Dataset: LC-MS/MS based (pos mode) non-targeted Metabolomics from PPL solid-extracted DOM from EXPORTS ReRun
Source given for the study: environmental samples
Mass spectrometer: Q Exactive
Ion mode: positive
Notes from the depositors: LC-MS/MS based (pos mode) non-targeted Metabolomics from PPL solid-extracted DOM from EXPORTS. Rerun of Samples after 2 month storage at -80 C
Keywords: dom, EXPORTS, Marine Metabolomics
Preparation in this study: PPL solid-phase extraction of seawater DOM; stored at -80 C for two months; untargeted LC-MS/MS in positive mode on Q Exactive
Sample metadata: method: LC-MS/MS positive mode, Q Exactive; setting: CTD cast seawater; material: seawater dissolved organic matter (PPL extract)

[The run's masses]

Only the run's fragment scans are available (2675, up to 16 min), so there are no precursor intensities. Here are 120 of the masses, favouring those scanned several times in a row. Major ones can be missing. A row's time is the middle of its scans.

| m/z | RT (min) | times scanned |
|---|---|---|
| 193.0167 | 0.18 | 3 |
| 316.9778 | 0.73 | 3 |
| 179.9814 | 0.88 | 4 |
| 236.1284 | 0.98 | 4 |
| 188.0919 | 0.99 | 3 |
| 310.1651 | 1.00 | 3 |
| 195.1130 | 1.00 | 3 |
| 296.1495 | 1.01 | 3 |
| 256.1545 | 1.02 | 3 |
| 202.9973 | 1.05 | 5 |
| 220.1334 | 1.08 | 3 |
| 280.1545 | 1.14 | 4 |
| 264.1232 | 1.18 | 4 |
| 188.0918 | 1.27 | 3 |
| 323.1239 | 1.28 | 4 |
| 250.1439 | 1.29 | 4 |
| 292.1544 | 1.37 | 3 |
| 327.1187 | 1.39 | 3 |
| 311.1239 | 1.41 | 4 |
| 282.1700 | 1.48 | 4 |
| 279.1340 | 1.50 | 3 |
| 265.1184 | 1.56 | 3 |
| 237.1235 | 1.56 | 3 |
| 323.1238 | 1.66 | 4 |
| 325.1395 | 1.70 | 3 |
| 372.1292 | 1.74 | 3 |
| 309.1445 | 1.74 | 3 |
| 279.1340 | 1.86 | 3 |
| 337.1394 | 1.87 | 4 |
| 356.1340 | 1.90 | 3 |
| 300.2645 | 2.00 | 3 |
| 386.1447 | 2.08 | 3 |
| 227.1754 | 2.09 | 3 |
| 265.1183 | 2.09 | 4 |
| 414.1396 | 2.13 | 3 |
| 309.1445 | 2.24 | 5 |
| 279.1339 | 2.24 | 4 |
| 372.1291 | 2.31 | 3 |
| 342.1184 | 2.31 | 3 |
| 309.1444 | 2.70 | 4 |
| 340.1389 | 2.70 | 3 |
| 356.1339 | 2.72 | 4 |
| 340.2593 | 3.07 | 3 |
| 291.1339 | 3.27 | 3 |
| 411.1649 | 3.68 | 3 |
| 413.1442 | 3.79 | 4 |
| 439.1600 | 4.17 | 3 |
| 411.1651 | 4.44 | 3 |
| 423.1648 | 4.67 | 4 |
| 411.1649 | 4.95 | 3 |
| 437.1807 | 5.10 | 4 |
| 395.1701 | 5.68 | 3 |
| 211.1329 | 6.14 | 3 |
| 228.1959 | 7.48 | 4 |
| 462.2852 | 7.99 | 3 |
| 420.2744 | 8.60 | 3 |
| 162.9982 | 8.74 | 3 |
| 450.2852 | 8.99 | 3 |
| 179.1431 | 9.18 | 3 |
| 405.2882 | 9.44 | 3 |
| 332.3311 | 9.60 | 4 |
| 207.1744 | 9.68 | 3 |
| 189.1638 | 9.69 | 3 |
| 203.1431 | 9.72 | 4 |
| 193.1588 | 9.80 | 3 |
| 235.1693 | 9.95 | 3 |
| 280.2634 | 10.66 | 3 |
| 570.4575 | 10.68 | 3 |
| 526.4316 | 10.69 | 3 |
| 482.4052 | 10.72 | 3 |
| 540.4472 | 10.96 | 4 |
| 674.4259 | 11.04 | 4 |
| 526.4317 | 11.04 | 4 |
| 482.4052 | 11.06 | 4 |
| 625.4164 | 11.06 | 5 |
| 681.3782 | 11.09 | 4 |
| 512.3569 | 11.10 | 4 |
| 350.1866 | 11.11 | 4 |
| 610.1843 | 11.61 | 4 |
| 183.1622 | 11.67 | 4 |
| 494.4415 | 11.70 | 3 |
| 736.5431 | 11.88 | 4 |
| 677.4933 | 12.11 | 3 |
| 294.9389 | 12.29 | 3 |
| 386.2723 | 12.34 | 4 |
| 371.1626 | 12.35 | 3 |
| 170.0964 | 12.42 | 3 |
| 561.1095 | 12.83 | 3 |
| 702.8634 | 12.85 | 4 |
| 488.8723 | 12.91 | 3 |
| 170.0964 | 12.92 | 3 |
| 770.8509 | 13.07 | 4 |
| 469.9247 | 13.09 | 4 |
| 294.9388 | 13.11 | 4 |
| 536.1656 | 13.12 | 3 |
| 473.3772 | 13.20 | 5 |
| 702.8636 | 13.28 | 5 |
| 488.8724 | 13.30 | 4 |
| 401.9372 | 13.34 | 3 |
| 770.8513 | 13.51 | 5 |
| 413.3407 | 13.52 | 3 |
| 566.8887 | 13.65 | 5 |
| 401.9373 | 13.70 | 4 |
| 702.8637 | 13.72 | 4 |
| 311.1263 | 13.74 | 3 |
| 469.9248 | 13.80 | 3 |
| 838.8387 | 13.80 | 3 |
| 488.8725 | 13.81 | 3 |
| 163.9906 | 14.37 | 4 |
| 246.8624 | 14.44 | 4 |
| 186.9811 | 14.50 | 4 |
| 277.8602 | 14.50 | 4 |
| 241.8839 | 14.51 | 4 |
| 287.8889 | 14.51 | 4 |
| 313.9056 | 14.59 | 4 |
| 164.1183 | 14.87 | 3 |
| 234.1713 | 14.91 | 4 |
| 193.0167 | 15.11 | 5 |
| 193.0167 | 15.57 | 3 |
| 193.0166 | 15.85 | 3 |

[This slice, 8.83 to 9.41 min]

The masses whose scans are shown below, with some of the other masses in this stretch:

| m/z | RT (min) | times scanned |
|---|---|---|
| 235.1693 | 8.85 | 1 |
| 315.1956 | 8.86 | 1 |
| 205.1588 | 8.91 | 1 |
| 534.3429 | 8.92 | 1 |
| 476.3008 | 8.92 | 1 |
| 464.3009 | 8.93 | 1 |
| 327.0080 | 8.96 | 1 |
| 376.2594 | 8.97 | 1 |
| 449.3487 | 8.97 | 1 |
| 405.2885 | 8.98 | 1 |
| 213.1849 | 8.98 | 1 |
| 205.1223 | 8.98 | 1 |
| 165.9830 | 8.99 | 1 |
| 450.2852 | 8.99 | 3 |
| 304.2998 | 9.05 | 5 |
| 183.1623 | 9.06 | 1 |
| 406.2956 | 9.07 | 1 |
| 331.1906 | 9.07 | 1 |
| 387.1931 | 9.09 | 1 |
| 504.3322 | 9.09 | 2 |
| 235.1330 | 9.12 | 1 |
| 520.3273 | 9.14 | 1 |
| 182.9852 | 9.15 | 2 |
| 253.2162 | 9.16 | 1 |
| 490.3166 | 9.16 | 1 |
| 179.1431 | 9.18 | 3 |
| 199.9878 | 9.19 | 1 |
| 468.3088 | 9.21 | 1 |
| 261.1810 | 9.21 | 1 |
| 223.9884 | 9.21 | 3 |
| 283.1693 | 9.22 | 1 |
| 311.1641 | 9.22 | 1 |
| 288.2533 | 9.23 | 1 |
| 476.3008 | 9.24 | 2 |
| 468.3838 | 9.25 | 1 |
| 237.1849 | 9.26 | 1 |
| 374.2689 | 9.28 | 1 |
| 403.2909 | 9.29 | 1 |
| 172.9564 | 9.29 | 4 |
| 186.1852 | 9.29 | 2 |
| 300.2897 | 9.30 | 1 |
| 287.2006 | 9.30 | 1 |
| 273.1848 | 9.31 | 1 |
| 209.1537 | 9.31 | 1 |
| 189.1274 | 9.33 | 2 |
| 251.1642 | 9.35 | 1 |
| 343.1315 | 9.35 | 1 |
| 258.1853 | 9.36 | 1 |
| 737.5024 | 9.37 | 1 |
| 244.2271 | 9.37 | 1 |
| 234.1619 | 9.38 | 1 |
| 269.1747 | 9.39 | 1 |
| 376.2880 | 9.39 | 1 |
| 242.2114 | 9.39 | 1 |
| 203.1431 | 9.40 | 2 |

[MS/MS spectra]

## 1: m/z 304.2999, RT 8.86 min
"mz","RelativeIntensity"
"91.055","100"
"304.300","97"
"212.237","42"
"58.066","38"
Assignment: [M]+ of C21H38N: Benzododecinium, CCCCCCCCCCCC[N+](C)(C)Cc1ccccc1, or an isomer much like it. Class: Benzene and substituted derivatives.
Annotated peaks: 58.066: C3H8N+; 91.055: C7H7+; 212.237: C14H30N+ (loss of C7H8); 304.300: C21H38N+ (precursor)

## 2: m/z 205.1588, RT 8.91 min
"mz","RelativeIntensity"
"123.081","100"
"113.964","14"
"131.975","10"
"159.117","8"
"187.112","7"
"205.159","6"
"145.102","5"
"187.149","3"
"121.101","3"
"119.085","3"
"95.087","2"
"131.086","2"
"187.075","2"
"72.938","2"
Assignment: Ion formula C14H21O+; adduct and structure open.
Annotated peaks: 123.081: C8H11O+ (loss of C6H10); 145.102: C11H13+ (loss of C3H8O); 159.117: C12H15+ (loss of C2H6O); 205.159: C14H21O+ (precursor)

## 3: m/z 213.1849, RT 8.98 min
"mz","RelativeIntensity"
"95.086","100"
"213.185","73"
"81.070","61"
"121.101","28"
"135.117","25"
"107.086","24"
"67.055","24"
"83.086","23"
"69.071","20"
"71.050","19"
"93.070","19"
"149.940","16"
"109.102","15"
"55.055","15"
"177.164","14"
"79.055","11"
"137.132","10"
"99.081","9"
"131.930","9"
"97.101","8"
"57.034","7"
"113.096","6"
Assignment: Ion C13H25O2+, likely [M+H]+ of C13H24O2; structure open.
Annotated peaks: 55.055: C4H7+; 57.034: C3H5O+; 67.055: C5H7+; 69.071: C5H9+; 71.050: C4H7O+; 79.055: C6H7+; 81.070: C6H9+; 83.086: C6H11+; 93.070: C7H9+; 95.086: C7H11+; 97.101: C7H13+; 99.081: C6H11O+; 107.086: C8H11+; 109.102: C8H13+; 113.096: C7H13O+; 135.117: C10H15+; 137.132: C10H17+ (loss of C3H8O2); 177.164: C13H21+ (loss of 2 H2O); 213.185: C13H25O2+ (precursor)

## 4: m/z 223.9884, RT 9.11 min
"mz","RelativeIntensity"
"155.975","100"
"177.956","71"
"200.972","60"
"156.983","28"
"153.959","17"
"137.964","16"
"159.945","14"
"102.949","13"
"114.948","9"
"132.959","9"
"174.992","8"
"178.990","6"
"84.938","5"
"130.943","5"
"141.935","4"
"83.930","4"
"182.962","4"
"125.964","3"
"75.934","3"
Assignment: Reads as inorganic or metal-containing ion.

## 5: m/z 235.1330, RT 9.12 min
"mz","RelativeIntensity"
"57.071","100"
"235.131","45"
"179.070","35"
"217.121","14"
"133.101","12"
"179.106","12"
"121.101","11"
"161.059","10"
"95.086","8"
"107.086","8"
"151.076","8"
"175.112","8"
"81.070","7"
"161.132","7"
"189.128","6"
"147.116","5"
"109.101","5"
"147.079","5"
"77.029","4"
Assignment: Ion C14H19O3+, likely [M+H]+ of C14H18O3; structure open.
Annotated peaks: 57.071: C4H9+; 81.070: C6H9+; 95.086: C7H11+; 107.086: C8H11+; 109.101: C8H13+; 121.101: C9H13+; 133.101: C10H13+; 151.076: C9H11O2+ (loss of C5H8O); 161.059: C10H9O2+ (loss of C4H10O); 161.132: C12H17+ (loss of C2H2O3); 175.112: C12H15O+ (loss of C2H4O2); 179.070: C10H11O3+ (loss of C4H8); 189.128: C13H17O+ (loss of CH2O2); 235.131: C14H19O3+ (precursor)

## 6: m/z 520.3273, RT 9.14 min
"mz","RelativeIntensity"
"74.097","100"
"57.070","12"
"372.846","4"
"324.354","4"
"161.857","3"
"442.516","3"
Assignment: Tentative formulas, best first: C29H46NO7+ 0.51. Under C29H46NO7+: assigned ions: 74.097 C4H12N+, 57.070 C4H9+. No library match.

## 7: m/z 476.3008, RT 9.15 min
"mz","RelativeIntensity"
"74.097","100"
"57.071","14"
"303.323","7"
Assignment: Best ion formula, uncertain: C27H42NO6+. A better scan would help confirm this.
Annotated peaks: 57.071: C4H9+

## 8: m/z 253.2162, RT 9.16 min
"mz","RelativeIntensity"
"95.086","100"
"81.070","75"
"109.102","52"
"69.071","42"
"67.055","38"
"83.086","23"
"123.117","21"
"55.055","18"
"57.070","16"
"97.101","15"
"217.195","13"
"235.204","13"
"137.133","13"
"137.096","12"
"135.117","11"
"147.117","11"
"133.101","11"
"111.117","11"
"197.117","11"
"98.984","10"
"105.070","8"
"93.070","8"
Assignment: Ion formula C16H29O2+; adduct and structure open.
Annotated peaks: 55.055: C4H7+; 57.070: C4H9+; 67.055: C5H7+; 69.071: C5H9+; 81.070: C6H9+; 83.086: C6H11+; 93.070: C7H9+; 95.086: C7H11+; 97.101: C7H13+; 105.070: C8H9+; 109.102: C8H13+; 111.117: C8H15+; 123.117: C9H15+; 133.101: C10H13+; 135.117: C10H15+; 137.096: C9H13O+; 137.133: C10H17+; 217.195: C16H25+ (loss of 2 H2O)

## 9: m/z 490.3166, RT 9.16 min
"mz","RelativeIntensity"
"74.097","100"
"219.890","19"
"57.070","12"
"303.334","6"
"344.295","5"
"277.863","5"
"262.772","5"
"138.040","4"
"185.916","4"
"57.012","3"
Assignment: Best ion formula, uncertain: C28H44NO6+. A better scan would help confirm this.
Annotated peaks: 57.070: C4H9+; 74.097: C4H12N+; 138.040: C3H8NO5+; 344.295: C23H38NO+

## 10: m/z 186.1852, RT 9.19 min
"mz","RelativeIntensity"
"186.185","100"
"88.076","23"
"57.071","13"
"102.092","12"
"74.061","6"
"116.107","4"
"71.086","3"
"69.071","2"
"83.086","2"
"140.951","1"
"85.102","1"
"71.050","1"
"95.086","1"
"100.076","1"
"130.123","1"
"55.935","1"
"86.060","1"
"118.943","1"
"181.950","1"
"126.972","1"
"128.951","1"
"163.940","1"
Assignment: Likely undecanamide, CCCCCCCCCCC(N)=O or a close isomer (C11H23NO, [M+H]+). Class: Fatty Acyls.
Annotated peaks: 57.071: C4H9+; 69.071: C5H9+; 71.050: C4H7O+; 71.086: C5H11+; 74.061: C3H8NO+; 83.086: C6H11+; 85.102: C6H13+; 88.076: C4H10NO+ (loss of C7H14); 95.086: C7H11+; 100.076: C5H10NO+ (loss of C6H14); 102.092: C5H12NO+ (loss of C6H12); 116.107: C6H14NO+ (loss of C5H10); 130.123: C7H16NO+ (loss of C4H8); 186.185: C11H24NO+ (precursor)

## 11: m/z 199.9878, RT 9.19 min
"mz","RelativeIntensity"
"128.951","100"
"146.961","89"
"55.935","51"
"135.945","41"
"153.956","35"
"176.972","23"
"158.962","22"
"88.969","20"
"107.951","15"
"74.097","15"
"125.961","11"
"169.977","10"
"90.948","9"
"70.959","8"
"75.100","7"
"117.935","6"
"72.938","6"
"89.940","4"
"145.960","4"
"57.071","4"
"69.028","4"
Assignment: Reads as inorganic or metal-containing ion.

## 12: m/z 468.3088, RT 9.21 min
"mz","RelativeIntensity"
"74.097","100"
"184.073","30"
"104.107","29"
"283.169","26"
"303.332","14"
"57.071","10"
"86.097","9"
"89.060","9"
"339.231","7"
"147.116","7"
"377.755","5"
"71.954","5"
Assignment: Level 3: LPC 14:0 | C22H46NO7P | [M+H]+.
Annotated peaks: 57.071: C4H9+; 74.097: C4H12N+; 86.097: C5H12N+; 89.060: C4H9O2+; 104.107: C5H14NO+; 147.116: C11H15+; 184.073: C5H15NO4P+; 339.231: C16H36O5P+

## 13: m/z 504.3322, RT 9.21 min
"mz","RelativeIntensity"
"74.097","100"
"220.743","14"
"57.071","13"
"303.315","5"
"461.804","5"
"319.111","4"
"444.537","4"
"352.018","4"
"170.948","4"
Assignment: Best ion formula, uncertain: C29H46NO6+. A better scan would help confirm this.
Annotated peaks: 57.071: C4H9+; 74.097: C4H12N+

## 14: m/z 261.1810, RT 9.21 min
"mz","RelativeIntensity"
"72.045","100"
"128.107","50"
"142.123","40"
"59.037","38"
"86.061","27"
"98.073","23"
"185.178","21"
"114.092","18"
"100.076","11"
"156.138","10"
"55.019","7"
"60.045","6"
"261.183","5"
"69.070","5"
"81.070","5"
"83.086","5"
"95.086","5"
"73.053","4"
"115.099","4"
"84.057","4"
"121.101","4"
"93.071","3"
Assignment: Ion C12H25N2O4+, likely [M+H]+ of C12H24N2O4; structure open.
Annotated peaks: 55.019: C3H3O+; 60.045: C2H6NO+; 69.070: C5H9+; 72.045: C3H6NO+; 81.070: C6H9+; 83.086: C6H11+; 86.061: C4H8NO+; 95.086: C7H11+; 100.076: C5H10NO+; 114.092: C6H12NO+; 128.107: C7H14NO+; 142.123: C8H16NO+; 156.138: C9H18NO+; 261.183: C12H25N2O4+ (precursor)

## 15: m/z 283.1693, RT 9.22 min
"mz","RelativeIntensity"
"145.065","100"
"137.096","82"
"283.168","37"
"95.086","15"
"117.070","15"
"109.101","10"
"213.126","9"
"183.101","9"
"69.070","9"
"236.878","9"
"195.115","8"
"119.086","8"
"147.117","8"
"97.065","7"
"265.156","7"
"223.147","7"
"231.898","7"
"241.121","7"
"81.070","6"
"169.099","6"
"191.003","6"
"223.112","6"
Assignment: Ion C19H23O2+, likely [M+H]+ of C19H22O2; structure open.
Annotated peaks: 69.070: C5H9+; 81.070: C6H9+; 95.086: C7H11+; 97.065: C6H9O+; 109.101: C8H13+; 117.070: C9H9+; 119.086: C9H11+; 137.096: C9H13O+; 145.065: C10H9O+; 147.117: C11H15+; 223.112: C16H15O+ (loss of C3H8O); 283.168: C19H23O2+ (precursor)

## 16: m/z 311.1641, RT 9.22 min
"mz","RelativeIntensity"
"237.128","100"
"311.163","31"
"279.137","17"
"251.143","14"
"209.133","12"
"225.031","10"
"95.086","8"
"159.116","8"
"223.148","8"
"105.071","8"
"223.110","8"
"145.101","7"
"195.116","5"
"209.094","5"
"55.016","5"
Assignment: Ion formula C20H23O3+; adduct and structure open.
Annotated peaks: 95.086: C7H11+; 105.071: C8H9+; 145.101: C11H13+; 159.116: C12H15+; 209.133: C16H17+; 223.148: C17H19+ (loss of C3H4O3); 237.128: C17H17O+ (loss of C3H6O2); 251.143: C18H19O+ (loss of C2H4O2); 311.163: C20H23O3+ (precursor)

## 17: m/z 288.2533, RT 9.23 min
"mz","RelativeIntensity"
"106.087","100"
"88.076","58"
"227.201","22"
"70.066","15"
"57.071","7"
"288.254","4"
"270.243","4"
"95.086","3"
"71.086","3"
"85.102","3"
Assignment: [M+H]+, C16H33NO3, CCCCCCCCCCCC(=O)N(CCO)CCO, Lauryl diethanolamide [level 2] The spectrum does not place double bonds or branches. (Fatty Acyls).
Annotated peaks: 57.071: C4H9+; 70.066: C4H8N+; 71.086: C5H11+; 85.102: C6H13+; 88.076: C4H10NO+; 95.086: C7H11+; 106.087: C4H12NO2+; 227.201: C14H27O2+ (loss of C2H7NO); 270.243: C16H32NO2+ (loss of H2O); 288.254: C16H34NO3+ (precursor)

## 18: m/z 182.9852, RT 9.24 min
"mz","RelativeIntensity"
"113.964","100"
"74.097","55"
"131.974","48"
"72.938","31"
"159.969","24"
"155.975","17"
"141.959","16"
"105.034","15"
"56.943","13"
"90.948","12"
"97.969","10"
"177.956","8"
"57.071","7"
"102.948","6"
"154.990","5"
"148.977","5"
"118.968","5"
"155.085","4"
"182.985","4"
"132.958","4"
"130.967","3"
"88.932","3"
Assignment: Reads as inorganic or metal-containing ion.

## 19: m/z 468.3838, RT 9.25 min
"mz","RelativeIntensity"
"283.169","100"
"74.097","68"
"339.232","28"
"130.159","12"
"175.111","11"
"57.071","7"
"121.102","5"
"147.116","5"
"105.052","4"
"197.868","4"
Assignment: Ion C31H50NO2+; neutral C31H49NO2, RDBE 8; structure open.
Annotated peaks: 57.071: C4H9+; 74.097: C4H12N+; 121.102: C9H13+; 130.159: C8H20N+; 147.116: C11H15+; 283.169: C19H23O2+; 339.232: C23H31O2+

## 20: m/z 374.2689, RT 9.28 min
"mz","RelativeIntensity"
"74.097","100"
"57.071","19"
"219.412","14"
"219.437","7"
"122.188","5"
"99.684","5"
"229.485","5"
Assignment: Ion formula C23H36NO3+; adduct and structure open.
Structure candidates for C23H35NO3 [M+H]+, most likely first: CC(C)CNC(=O)C1CC2C3CCC4OC(=O)C=CC4(C)C3CCC2(C)C1 (0.04); CC(C)CNC(=O)C1CCC2C3CCC4OC(=O)C=CC4(C)C3CCC12C (0.04); CC(C)CNC(=O)CCCCCCCCCC=Cc1ccc2c(c1)OCO2 (in silico) (0.04); something else (0.88)
Annotated peaks: 57.071: C4H9+; 74.097: C4H12N+

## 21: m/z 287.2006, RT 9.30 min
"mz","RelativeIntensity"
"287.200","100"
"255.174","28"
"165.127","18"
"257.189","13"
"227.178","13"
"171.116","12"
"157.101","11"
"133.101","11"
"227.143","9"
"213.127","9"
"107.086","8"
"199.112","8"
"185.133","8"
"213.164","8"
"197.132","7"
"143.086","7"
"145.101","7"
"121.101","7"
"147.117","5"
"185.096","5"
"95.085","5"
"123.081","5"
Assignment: Ion formula C19H27O2+; adduct and structure open.
Annotated peaks: 95.085: C7H11+; 107.086: C8H11+; 121.101: C9H13+; 123.081: C8H11O+; 133.101: C10H13+; 143.086: C11H11+; 145.101: C11H13+; 147.117: C11H15+; 157.101: C12H13+; 171.116: C13H15+; 185.096: C13H13O+; 185.133: C14H17+; 199.112: C14H15O+ (loss of C5H12O); 213.127: C15H17O+ (loss of C4H10O); 213.164: C16H21+ (loss of C3H6O2); 227.143: C16H19O+ (loss of C3H8O); 287.200: C19H27O2+ (precursor)

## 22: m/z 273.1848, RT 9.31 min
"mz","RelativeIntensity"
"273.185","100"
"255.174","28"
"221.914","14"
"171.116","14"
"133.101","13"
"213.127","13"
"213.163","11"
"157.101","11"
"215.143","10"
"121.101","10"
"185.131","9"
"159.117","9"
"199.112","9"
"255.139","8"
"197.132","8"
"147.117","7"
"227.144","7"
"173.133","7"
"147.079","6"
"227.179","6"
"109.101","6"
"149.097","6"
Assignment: Ion C18H25O2+, likely [M+H]+ of C18H24O2; structure open.
Structure candidates for C18H24O2 [M+H]+, most likely first: CC(=CC=CC(C)=CC(=O)O)C=C1CCCC(C)=C1C (0.20); CC12CC3CCC4=CC(=O)CCC4C3CC1CCC2=O (0.04); something else (0.76)
Annotated peaks: 109.101: C8H13+; 121.101: C9H13+; 133.101: C10H13+; 147.117: C11H15+; 149.097: C10H13O+; 157.101: C12H13+; 159.117: C12H15+; 171.116: C13H15+; 173.133: C13H17+; 199.112: C14H15O+ (loss of C4H10O); 215.143: C15H19O+ (loss of C3H6O); 227.144: C16H19O+ (loss of C2H6O); 255.174: C18H23O+ (loss of H2O); 273.185: C18H25O2+ (precursor)

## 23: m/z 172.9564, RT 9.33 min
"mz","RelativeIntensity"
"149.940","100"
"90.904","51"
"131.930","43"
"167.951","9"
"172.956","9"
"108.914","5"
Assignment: Reads as inorganic or metal-containing ion.

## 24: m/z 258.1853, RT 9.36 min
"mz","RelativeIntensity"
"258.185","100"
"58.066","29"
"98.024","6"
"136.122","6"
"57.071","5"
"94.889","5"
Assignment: Ion C17H24NO+, likely [M+H]+ of C17H23NO; structure open.
Structure candidates for C17H25NO2 [M+H-H2O]+, most likely first: Proheptazine, CCC(=O)OC1(c2ccccc2)CCCN(C)CC1C (0.16); something else (0.84)
Annotated peaks: 57.071: C4H9+; 58.066: C3H8N+; 258.185: C17H24NO+ (precursor)

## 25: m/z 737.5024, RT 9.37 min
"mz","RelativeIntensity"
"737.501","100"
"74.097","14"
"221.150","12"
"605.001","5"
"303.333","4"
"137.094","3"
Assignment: Best ion formula, uncertain: C36H74NaO13+. This ion alone may not settle the call.

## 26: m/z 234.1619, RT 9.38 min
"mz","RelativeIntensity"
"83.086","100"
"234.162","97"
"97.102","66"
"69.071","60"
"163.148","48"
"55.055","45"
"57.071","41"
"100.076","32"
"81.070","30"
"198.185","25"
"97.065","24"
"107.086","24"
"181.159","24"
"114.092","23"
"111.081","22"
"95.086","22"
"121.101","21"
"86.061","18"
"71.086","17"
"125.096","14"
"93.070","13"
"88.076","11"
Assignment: Best ion formula, uncertain: C12H25ClNO+.
Structure candidates for C12H24ClNO [M+H]+, most likely first: 12-chlorododecanamide, NC(=O)CCCCCCCCCCCCl (0.37); something else (0.63)
Annotated peaks: 55.055: C4H7+; 57.071: C4H9+; 69.071: C5H9+; 71.086: C5H11+; 81.070: C6H9+; 83.086: C6H11+; 86.061: C4H8NO+; 88.076: C4H10NO+; 93.070: C7H9+; 95.086: C7H11+; 97.065: C6H9O+; 97.102: C7H13+; 100.076: C5H10NO+; 107.086: C8H11+; 111.081: C7H11O+; 114.092: C6H12NO+; 121.101: C9H13+; 125.096: C8H13O+; 198.185: C12H24NO+ (loss of HCl); 234.162: C12H25ClNO+ (precursor)

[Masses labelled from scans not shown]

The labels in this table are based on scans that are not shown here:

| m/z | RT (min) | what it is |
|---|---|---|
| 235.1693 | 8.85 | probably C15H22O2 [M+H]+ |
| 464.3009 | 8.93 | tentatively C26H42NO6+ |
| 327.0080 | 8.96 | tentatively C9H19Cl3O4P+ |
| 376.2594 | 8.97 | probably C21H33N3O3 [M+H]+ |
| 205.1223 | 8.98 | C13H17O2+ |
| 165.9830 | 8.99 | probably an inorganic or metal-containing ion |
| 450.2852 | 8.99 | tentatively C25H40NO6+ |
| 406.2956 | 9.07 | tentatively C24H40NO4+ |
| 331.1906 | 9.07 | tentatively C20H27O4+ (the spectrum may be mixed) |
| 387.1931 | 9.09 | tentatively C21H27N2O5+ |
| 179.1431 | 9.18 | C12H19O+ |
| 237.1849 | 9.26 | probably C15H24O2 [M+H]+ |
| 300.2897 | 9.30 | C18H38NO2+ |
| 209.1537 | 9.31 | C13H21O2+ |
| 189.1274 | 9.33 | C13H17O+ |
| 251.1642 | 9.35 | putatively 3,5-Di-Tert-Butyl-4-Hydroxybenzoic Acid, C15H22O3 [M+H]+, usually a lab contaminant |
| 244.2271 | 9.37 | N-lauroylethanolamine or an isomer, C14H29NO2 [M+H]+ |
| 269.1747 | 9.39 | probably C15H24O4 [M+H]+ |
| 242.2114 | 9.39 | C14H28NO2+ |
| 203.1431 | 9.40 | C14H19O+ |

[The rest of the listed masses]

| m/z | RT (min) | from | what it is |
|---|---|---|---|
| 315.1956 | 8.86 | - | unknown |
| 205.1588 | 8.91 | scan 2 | C14H21O+ |
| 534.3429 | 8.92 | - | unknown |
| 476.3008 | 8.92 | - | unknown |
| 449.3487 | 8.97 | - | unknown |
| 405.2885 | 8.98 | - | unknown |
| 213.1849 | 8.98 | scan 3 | probably C13H24O2 [M+H]+ |
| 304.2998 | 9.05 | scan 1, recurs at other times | Benzododecinium or an isomer, C21H38N [M]+, usually a lab contaminant (perhaps background, or a peak's tail) |
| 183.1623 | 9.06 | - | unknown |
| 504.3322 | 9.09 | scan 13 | tentatively C29H46NO6+ |
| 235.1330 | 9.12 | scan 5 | probably C14H18O3 [M+H]+ |
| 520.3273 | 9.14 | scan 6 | unknown |
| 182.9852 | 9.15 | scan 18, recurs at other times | probably an inorganic or metal-containing ion (perhaps background, or a peak's tail) |
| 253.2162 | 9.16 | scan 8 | C16H29O2+ |
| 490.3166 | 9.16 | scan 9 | tentatively C28H44NO6+ |
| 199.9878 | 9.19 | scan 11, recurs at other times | probably an inorganic or metal-containing ion (perhaps background, or a peak's tail) |
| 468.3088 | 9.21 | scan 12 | LPC 14:0, C22H46NO7P [M+H]+ |
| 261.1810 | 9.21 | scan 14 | probably C12H24N2O4 [M+H]+ |
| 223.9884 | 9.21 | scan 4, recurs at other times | probably an inorganic or metal-containing ion (perhaps background, or a peak's tail) |
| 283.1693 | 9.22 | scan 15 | probably C19H22O2 [M+H]+ |
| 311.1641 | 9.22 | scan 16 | C20H23O3+ |
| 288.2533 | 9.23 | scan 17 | putatively Lauryl diethanolamide or an isomer, C16H33NO3 [M+H]+, usually a lab contaminant |
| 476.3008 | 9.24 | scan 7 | tentatively C27H42NO6+ |
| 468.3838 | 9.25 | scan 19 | C31H50NO2+ |
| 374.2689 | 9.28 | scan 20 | C23H36NO3+ |
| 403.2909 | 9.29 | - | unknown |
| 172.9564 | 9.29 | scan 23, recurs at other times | probably an inorganic or metal-containing ion (perhaps background, or a peak's tail) |
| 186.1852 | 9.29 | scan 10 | likely undecanamide or an isomer, C11H23NO [M+H]+ |
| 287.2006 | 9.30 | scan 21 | C19H27O2+ |
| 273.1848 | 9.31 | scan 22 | probably C18H24O2 [M+H]+ |
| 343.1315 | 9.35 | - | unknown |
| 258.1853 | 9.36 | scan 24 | probably C17H23NO [M+H]+ |
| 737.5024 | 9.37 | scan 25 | tentatively C36H74NaO13+ |
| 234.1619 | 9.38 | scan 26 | tentatively C12H25ClNO+ |
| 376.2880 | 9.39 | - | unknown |